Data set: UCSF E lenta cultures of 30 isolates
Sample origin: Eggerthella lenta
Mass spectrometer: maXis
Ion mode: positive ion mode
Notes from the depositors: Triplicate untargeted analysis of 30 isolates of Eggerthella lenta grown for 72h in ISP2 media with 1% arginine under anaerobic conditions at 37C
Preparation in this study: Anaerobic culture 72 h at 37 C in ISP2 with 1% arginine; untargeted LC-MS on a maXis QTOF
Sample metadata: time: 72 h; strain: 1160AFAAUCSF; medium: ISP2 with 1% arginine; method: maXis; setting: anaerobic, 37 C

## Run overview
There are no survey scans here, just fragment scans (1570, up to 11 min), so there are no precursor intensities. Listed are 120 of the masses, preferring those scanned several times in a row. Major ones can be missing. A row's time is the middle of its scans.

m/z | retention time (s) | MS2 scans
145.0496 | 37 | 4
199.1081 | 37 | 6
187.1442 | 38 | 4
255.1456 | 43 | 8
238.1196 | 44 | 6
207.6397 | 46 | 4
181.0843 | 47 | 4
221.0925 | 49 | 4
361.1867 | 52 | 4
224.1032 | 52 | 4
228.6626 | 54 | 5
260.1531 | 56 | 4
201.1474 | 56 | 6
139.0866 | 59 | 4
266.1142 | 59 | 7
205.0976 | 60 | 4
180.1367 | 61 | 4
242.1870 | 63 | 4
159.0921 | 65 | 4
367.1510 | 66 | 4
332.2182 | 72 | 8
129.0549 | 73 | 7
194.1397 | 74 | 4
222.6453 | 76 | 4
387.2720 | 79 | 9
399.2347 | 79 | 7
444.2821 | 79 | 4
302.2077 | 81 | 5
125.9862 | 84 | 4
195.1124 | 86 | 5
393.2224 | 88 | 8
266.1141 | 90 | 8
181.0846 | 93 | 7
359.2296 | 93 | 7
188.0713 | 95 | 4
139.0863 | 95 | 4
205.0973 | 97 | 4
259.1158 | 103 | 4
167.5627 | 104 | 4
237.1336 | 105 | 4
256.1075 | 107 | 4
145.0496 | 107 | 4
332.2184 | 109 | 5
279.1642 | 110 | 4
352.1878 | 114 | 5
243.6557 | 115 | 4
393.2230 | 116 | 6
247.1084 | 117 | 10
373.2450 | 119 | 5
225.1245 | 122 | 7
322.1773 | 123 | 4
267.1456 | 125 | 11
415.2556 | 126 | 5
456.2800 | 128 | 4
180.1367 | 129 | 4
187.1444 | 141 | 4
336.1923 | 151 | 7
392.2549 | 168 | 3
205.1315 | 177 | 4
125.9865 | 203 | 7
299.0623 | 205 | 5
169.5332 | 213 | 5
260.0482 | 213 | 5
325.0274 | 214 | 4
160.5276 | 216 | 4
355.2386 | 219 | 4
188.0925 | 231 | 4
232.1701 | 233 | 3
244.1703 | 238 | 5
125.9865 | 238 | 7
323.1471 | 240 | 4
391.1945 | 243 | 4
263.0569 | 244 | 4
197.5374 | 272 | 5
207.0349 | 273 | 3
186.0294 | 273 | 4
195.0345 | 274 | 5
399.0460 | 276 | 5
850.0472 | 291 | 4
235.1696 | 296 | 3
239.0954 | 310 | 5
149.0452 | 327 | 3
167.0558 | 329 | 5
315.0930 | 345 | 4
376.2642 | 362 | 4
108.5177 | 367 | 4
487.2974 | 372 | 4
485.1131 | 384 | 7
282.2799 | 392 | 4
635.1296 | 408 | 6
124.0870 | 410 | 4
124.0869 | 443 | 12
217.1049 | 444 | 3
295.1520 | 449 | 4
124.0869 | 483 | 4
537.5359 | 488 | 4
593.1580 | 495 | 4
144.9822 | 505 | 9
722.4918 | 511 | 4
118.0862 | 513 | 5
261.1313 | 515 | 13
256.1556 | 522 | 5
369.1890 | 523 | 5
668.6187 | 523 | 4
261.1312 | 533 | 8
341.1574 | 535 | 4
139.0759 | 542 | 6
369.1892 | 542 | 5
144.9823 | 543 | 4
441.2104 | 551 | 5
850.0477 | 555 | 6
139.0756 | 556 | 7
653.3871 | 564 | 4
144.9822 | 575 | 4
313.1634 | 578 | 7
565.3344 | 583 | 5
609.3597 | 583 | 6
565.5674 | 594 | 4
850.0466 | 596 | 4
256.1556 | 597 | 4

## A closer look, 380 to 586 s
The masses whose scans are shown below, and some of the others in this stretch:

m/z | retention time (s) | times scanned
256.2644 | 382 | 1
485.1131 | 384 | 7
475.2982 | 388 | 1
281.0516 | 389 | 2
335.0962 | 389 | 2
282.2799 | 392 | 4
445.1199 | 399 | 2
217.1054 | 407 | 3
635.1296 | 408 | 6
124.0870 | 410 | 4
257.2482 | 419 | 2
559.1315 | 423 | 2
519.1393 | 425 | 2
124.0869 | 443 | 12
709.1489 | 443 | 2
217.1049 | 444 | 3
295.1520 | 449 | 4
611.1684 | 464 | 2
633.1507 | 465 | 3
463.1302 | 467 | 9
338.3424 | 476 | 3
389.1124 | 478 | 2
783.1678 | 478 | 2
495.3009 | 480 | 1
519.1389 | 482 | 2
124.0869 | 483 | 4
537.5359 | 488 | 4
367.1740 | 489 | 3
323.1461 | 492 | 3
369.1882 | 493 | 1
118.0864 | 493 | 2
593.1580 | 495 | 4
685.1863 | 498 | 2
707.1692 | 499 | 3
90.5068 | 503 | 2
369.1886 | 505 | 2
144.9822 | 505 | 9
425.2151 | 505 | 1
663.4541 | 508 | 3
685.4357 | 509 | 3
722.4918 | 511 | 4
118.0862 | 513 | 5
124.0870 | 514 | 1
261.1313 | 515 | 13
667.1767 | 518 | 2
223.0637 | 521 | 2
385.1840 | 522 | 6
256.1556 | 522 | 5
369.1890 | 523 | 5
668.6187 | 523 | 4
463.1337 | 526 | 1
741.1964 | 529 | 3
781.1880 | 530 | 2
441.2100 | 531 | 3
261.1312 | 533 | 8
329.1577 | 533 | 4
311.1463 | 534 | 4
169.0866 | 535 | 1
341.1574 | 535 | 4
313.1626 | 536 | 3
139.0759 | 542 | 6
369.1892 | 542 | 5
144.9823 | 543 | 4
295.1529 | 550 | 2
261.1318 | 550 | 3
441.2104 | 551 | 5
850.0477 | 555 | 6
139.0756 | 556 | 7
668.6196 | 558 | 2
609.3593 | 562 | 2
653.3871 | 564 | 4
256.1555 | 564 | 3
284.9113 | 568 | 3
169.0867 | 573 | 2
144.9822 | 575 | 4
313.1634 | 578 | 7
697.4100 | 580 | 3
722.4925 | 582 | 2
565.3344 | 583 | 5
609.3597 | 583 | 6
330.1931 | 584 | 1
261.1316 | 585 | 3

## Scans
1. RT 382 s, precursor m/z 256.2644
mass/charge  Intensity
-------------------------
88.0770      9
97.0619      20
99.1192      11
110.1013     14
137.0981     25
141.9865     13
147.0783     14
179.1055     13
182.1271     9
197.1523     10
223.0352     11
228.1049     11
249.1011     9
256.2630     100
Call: Ion formula probably C16H34NO+. A better scan would help confirm this. Much of the strong signal is not assigned to this ion.

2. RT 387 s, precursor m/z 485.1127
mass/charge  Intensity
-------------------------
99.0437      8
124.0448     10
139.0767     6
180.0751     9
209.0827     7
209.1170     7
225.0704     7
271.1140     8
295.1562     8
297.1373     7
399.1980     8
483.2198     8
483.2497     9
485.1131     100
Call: Ion formula probably C23H21F3N2NaO3S+. Another ion of the same compound would help confirm this.

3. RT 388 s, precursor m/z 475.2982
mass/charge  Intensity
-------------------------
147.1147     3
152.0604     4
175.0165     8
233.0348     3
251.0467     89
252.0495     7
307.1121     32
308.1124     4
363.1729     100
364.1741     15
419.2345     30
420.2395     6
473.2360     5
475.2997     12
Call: Losses from the precursor: C4H8 to 419.2345. C28H44O4P+; most likely C28H43O4P as [M+H]+. No structure assigned. Class: Organic phosphoric acids and derivatives.

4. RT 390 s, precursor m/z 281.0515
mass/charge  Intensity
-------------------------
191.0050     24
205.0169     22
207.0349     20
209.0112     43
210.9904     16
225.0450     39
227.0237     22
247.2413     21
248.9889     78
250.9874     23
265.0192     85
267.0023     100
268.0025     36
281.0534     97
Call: Ion formula probably C11H9F3N2NaO2+. Possibly formed in the source. Much of the strong signal is not assigned to this ion.

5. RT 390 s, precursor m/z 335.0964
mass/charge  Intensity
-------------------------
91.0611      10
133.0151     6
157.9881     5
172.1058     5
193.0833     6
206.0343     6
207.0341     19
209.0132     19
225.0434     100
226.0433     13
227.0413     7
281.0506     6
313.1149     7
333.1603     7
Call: Reads as siloxane background ion. A better scan would help confirm this.

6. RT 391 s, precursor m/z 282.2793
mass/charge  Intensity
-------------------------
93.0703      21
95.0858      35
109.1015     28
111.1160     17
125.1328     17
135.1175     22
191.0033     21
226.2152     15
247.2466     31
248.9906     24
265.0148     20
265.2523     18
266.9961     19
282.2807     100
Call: Losses from the precursor: NH3 to 265.2523. C18H36NO+; most likely C18H35NO as [M+H]+. No structure assigned.

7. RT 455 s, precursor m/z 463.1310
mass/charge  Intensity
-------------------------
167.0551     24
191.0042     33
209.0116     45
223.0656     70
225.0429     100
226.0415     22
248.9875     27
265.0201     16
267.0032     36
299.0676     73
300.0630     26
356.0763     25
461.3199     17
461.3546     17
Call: Reads as siloxane background ion.

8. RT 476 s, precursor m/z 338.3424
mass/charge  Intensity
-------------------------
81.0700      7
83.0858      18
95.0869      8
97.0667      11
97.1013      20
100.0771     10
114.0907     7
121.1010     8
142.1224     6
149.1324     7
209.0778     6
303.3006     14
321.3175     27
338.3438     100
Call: C22H44NO+; most likely C22H43NO as [M+H]+. No structure assigned.

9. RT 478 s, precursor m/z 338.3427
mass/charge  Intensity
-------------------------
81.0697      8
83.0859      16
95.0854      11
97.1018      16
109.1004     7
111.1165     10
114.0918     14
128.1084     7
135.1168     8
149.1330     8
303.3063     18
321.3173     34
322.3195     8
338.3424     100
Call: [M+H]+ of FA 22:1 amide, C22H43NO; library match, given at the level the spectrum supports. The chain is known only by its carbons and double bonds. Compound class: fatty acid amide.

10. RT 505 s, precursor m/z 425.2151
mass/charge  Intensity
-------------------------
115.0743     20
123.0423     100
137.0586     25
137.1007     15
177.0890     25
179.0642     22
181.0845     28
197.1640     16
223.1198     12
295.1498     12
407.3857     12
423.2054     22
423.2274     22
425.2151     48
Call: Ion formula probably C20H34NaO8+. This spectrum alone may not be enough to confirm it.

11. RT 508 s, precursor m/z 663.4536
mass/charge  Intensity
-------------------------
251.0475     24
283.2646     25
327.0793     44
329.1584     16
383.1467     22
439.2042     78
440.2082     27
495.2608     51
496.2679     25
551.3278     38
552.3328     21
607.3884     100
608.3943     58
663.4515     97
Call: Losses from the precursor: C4H8 to 607.3884. Tentatively Tris(2,4-di-tert-butylphenyl)phosphate, CC(C)(C)c1ccc(OP(=O)(Oc2ccc(C(C)(C)C)cc2C(C)(C)C)Oc2ccc(C(C)(C)C)cc2C(C)(C)C)c(C(C)(C)C)c1 or a related isomer (C42H63O4P, [M+H]+). Class: Organic phosphoric acids and derivatives.
Structure candidates for C42H63O4P [M+H]+, most likely first:
- Tris(2,4-di-tert-butylphenyl)phosphate, CC(C)(C)c1ccc(OP(=O)(Oc2ccc(C(C)(C)C)cc2C(C)(C)C)Oc2ccc(C(C)(C)C)cc2C(C)(C)C)c(C(C)(C)C)c1: 0.40
- tris(2,6-ditert-butylphenyl) phosphate, CC(C)(C)c1cccc(C(C)(C)C)c1OP(=O)(Oc1c(C(C)(C)C)cccc1C(C)(C)C)Oc1c(C(C)(C)C)cccc1C(C)(C)C: 0.04
- other: 0.56

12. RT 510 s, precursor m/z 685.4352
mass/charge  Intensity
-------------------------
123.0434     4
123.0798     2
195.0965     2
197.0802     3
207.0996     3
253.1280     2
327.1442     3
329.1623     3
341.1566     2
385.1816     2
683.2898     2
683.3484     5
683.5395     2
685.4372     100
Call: Comes out with scan 11, and together they fit one molecule, C42H63O4P, as [M+H]+ there and [M+Na]+ here. So this ion is probably C42H63NaO4P+.

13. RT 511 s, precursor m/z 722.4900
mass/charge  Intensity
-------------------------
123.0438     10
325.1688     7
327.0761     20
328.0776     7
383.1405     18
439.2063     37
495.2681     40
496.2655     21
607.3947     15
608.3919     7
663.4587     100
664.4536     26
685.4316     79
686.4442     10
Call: Ion formula probably C44H69NO5P+.

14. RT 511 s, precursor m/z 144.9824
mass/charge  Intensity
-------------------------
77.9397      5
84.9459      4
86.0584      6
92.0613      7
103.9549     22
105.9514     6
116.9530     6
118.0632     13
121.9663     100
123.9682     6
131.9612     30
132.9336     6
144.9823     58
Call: Reads as inorganic or metal-containing ion.

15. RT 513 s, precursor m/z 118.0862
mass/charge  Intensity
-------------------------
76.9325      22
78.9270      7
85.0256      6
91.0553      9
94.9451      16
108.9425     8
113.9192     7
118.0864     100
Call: Ion formula probably C5H12NO2+.

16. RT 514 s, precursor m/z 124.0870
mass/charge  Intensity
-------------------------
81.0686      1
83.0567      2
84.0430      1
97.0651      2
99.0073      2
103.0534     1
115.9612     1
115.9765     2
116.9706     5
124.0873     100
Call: Ion formula probably C6H10N3+.

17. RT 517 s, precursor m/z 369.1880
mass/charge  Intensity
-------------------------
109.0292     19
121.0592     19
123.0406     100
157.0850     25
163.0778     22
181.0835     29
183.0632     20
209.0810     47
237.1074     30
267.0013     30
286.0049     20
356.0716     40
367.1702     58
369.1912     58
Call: By mass alone: 109.0292 C6H5O2+. Formula: undetermined. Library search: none.

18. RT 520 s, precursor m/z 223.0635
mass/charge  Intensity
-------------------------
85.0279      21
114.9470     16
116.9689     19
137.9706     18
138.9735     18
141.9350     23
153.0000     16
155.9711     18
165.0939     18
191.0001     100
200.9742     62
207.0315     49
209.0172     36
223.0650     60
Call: By mass alone: 85.0279 C4H5O2+. Formula: undetermined. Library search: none.

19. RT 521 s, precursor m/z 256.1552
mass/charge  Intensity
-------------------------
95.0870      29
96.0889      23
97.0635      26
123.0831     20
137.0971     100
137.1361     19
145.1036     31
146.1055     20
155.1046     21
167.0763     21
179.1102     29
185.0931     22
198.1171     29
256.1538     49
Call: Ion formula probably C13H22NO4+. Much of the strong signal is not assigned to this ion.

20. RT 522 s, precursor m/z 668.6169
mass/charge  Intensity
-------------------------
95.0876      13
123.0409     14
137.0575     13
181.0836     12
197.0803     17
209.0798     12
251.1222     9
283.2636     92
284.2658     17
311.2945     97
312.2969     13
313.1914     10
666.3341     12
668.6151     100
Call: Ion formula probably C41H82NO5+. A better scan would help confirm this.

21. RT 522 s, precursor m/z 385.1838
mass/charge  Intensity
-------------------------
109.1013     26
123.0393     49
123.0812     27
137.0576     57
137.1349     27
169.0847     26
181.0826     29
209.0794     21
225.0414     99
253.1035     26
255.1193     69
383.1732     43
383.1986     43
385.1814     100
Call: By mass alone: 123.0812 C8H11O+, 109.1013 C8H13+. Formula: undetermined. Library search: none.

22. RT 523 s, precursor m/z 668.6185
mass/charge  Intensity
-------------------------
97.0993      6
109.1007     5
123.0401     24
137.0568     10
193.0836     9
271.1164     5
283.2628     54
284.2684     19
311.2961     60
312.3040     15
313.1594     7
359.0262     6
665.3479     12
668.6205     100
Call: Ion formula probably C41H82NO5+.

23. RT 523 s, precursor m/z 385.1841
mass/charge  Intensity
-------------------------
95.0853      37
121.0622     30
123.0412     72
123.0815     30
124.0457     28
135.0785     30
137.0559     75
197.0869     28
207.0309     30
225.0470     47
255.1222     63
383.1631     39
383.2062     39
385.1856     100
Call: By mass alone: 123.0815 C8H11O+, 95.0853 C7H11+. Formula: undetermined. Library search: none.

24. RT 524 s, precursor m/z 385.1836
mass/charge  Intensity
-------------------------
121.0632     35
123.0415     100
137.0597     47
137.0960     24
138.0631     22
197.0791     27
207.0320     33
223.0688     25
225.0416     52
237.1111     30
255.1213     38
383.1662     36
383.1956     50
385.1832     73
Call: Reads as siloxane background ion. A better scan would help confirm this.

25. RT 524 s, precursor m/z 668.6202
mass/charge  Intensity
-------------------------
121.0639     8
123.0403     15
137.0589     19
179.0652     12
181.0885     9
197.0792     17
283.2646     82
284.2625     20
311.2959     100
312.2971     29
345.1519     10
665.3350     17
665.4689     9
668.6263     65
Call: Ranked ion formulas (unconfirmed): C41H82NO5+ 0.53. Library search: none.

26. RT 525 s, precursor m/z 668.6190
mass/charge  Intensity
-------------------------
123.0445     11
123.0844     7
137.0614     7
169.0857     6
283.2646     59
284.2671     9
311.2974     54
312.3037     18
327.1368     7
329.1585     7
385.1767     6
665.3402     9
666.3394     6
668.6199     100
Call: Ion formula probably C41H82NO5+.

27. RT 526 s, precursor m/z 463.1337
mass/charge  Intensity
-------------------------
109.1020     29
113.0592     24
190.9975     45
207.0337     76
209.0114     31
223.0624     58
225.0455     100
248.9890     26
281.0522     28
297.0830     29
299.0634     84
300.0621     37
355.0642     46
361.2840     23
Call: By mass alone: 109.1020 C8H13+. Formula: undetermined. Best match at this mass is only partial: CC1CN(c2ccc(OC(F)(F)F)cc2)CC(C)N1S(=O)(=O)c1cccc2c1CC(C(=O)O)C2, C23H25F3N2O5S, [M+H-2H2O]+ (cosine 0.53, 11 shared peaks).

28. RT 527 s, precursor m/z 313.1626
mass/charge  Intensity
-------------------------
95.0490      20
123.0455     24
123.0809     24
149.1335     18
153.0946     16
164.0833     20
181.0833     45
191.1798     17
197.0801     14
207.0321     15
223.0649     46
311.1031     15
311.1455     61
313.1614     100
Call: By mass alone: 149.1335 C11H17+, 123.0809 C8H11O+. Formula: undetermined. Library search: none.

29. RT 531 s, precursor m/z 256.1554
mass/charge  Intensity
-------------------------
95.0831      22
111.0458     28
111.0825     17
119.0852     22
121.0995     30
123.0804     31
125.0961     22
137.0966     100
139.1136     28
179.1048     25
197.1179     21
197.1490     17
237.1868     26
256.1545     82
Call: Ion formula probably C13H22NO4+.

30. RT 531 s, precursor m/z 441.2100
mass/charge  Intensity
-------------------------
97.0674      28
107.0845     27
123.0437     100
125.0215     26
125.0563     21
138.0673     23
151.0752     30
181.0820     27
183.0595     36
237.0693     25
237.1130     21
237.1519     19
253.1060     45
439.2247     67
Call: Ion formula probably C20H34NaO9+. This spectrum alone may not be enough to confirm it.

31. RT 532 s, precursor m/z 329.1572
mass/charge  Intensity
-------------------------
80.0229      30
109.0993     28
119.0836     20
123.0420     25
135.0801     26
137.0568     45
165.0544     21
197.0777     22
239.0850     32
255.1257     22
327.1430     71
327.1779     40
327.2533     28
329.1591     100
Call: Ion formula probably C14H26NaO7+. Another ion of the same compound would help confirm this.

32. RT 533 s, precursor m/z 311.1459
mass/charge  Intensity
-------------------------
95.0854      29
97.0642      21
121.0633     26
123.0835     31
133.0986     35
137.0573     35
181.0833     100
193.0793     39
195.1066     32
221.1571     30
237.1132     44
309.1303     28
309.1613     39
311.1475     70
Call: Ion formula probably C14H24NaO6+. A better scan would help confirm this.

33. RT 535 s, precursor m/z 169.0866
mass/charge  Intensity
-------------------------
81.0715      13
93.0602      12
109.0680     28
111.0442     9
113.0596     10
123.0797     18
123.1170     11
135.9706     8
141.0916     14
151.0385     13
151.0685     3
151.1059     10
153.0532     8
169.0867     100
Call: Losses from the precursor: CO to 141.0916. Ion formula probably C9H13O3+.

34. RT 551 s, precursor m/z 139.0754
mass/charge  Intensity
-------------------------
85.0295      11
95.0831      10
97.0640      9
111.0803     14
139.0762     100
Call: Ion formula C8H11O2+; adduct and structure open.
Structure candidates for C8H10O2 [M+H]+, most likely first:
- 5-methoxycyclohexa-1,5-diene-1-carbaldehyde, COC1=CC(C=O)=CCC1: 0.18
- 4-oxoocta-6,7-dienal, C=C=CCC(=O)CCC=O: 0.04
- other: 0.78

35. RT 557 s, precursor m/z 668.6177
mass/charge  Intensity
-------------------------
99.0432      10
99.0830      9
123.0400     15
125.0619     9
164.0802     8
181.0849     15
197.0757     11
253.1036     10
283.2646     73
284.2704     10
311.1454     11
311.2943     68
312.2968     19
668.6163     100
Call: Ion formula probably C41H82NO5+.

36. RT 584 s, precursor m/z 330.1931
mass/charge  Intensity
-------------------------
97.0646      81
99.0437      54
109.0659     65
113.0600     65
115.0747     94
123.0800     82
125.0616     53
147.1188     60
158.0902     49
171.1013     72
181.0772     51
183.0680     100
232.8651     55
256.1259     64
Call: Ion formula probably C16H28NO6+. This spectrum alone may not be enough to confirm it.

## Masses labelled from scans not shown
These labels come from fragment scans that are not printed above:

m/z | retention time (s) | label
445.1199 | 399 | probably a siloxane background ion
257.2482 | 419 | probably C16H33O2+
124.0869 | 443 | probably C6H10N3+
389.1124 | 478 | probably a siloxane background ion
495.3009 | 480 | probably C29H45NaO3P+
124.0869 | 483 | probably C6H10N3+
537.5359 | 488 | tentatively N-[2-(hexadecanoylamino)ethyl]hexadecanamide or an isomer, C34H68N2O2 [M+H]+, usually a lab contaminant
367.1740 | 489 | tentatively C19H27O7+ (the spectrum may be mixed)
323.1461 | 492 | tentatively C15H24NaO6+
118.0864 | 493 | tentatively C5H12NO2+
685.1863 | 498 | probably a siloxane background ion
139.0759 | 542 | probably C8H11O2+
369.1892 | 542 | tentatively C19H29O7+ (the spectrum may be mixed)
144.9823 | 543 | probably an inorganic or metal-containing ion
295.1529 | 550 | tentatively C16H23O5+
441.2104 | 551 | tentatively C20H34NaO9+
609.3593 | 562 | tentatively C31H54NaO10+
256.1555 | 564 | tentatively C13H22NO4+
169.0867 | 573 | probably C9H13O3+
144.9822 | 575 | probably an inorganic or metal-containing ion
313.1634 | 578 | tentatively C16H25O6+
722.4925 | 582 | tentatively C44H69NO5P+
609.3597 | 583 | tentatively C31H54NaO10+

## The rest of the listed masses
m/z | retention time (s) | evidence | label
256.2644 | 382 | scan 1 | tentatively C16H34NO+ (the spectrum may be mixed)
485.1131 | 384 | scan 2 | tentatively C23H21F3N2NaO3S+
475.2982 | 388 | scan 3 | probably C28H43O4P [M+H]+
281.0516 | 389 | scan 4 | tentatively C11H9F3N2NaO2+ (the spectrum may be mixed)
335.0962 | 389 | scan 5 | probably a siloxane background ion
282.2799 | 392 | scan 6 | probably C18H35NO [M+H]+
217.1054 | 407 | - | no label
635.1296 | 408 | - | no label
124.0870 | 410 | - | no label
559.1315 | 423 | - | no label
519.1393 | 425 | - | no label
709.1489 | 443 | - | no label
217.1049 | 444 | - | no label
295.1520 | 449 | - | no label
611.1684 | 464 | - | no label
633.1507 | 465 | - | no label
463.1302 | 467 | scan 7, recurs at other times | probably a siloxane background ion (perhaps background, or a peak's tail)
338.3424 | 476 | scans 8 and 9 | putatively FA 22:1 amide, C22H43NO [M+H]+, usually a lab contaminant
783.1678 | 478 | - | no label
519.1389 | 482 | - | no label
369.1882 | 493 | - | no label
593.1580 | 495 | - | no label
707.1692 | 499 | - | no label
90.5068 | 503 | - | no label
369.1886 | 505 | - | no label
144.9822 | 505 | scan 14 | probably an inorganic or metal-containing ion
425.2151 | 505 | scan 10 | tentatively C20H34NaO8+
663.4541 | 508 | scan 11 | tentatively Tris(2,4-di-tert-butylphenyl)phosphate or an isomer, C42H63O4P [M+H]+, usually a lab contaminant
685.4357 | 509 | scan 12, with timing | probably [M+Na]+ of the molecule that gives 663.4541 (tentatively Tris(2,4-di-tert-butylphenyl)phosphate or an isomer), usually a lab contaminant
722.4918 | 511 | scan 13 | tentatively C44H69NO5P+
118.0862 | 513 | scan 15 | tentatively C5H12NO2+
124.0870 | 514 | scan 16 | tentatively C6H10N3+
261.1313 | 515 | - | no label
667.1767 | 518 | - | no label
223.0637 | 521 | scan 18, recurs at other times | no label (perhaps background, or a peak's tail)
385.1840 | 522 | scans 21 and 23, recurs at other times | no label (perhaps background, or a peak's tail)
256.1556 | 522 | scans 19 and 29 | tentatively C13H22NO4+ (the spectrum may be mixed)
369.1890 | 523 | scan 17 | no label
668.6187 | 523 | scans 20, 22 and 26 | tentatively C41H82NO5+
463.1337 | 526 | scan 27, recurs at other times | no label (perhaps background, or a peak's tail)
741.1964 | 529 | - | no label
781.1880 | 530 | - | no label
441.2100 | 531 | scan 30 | tentatively C20H34NaO9+
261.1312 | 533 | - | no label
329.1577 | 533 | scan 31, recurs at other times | tentatively C14H26NaO7+ (perhaps background, or a peak's tail)
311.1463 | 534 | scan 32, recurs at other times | tentatively C14H24NaO6+ (perhaps background, or a peak's tail)
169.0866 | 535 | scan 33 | tentatively C9H13O3+
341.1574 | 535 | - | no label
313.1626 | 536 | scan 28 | no label
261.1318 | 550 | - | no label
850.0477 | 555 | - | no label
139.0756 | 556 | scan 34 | C8H11O2+
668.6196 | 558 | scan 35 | tentatively C41H82NO5+
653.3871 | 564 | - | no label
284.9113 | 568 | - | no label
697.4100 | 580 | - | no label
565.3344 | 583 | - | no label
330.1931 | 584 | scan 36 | tentatively C16H28NO6+
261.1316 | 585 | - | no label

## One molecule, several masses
- At 508 s, 2 masses probably come from one molecule, tentatively Tris(2,4-di-tert-butylphenyl)phosphate or an isomer (C42H63O4P), usually a lab contaminant: 663.4541 [M+H]+ and 685.4357 [M+Na]+.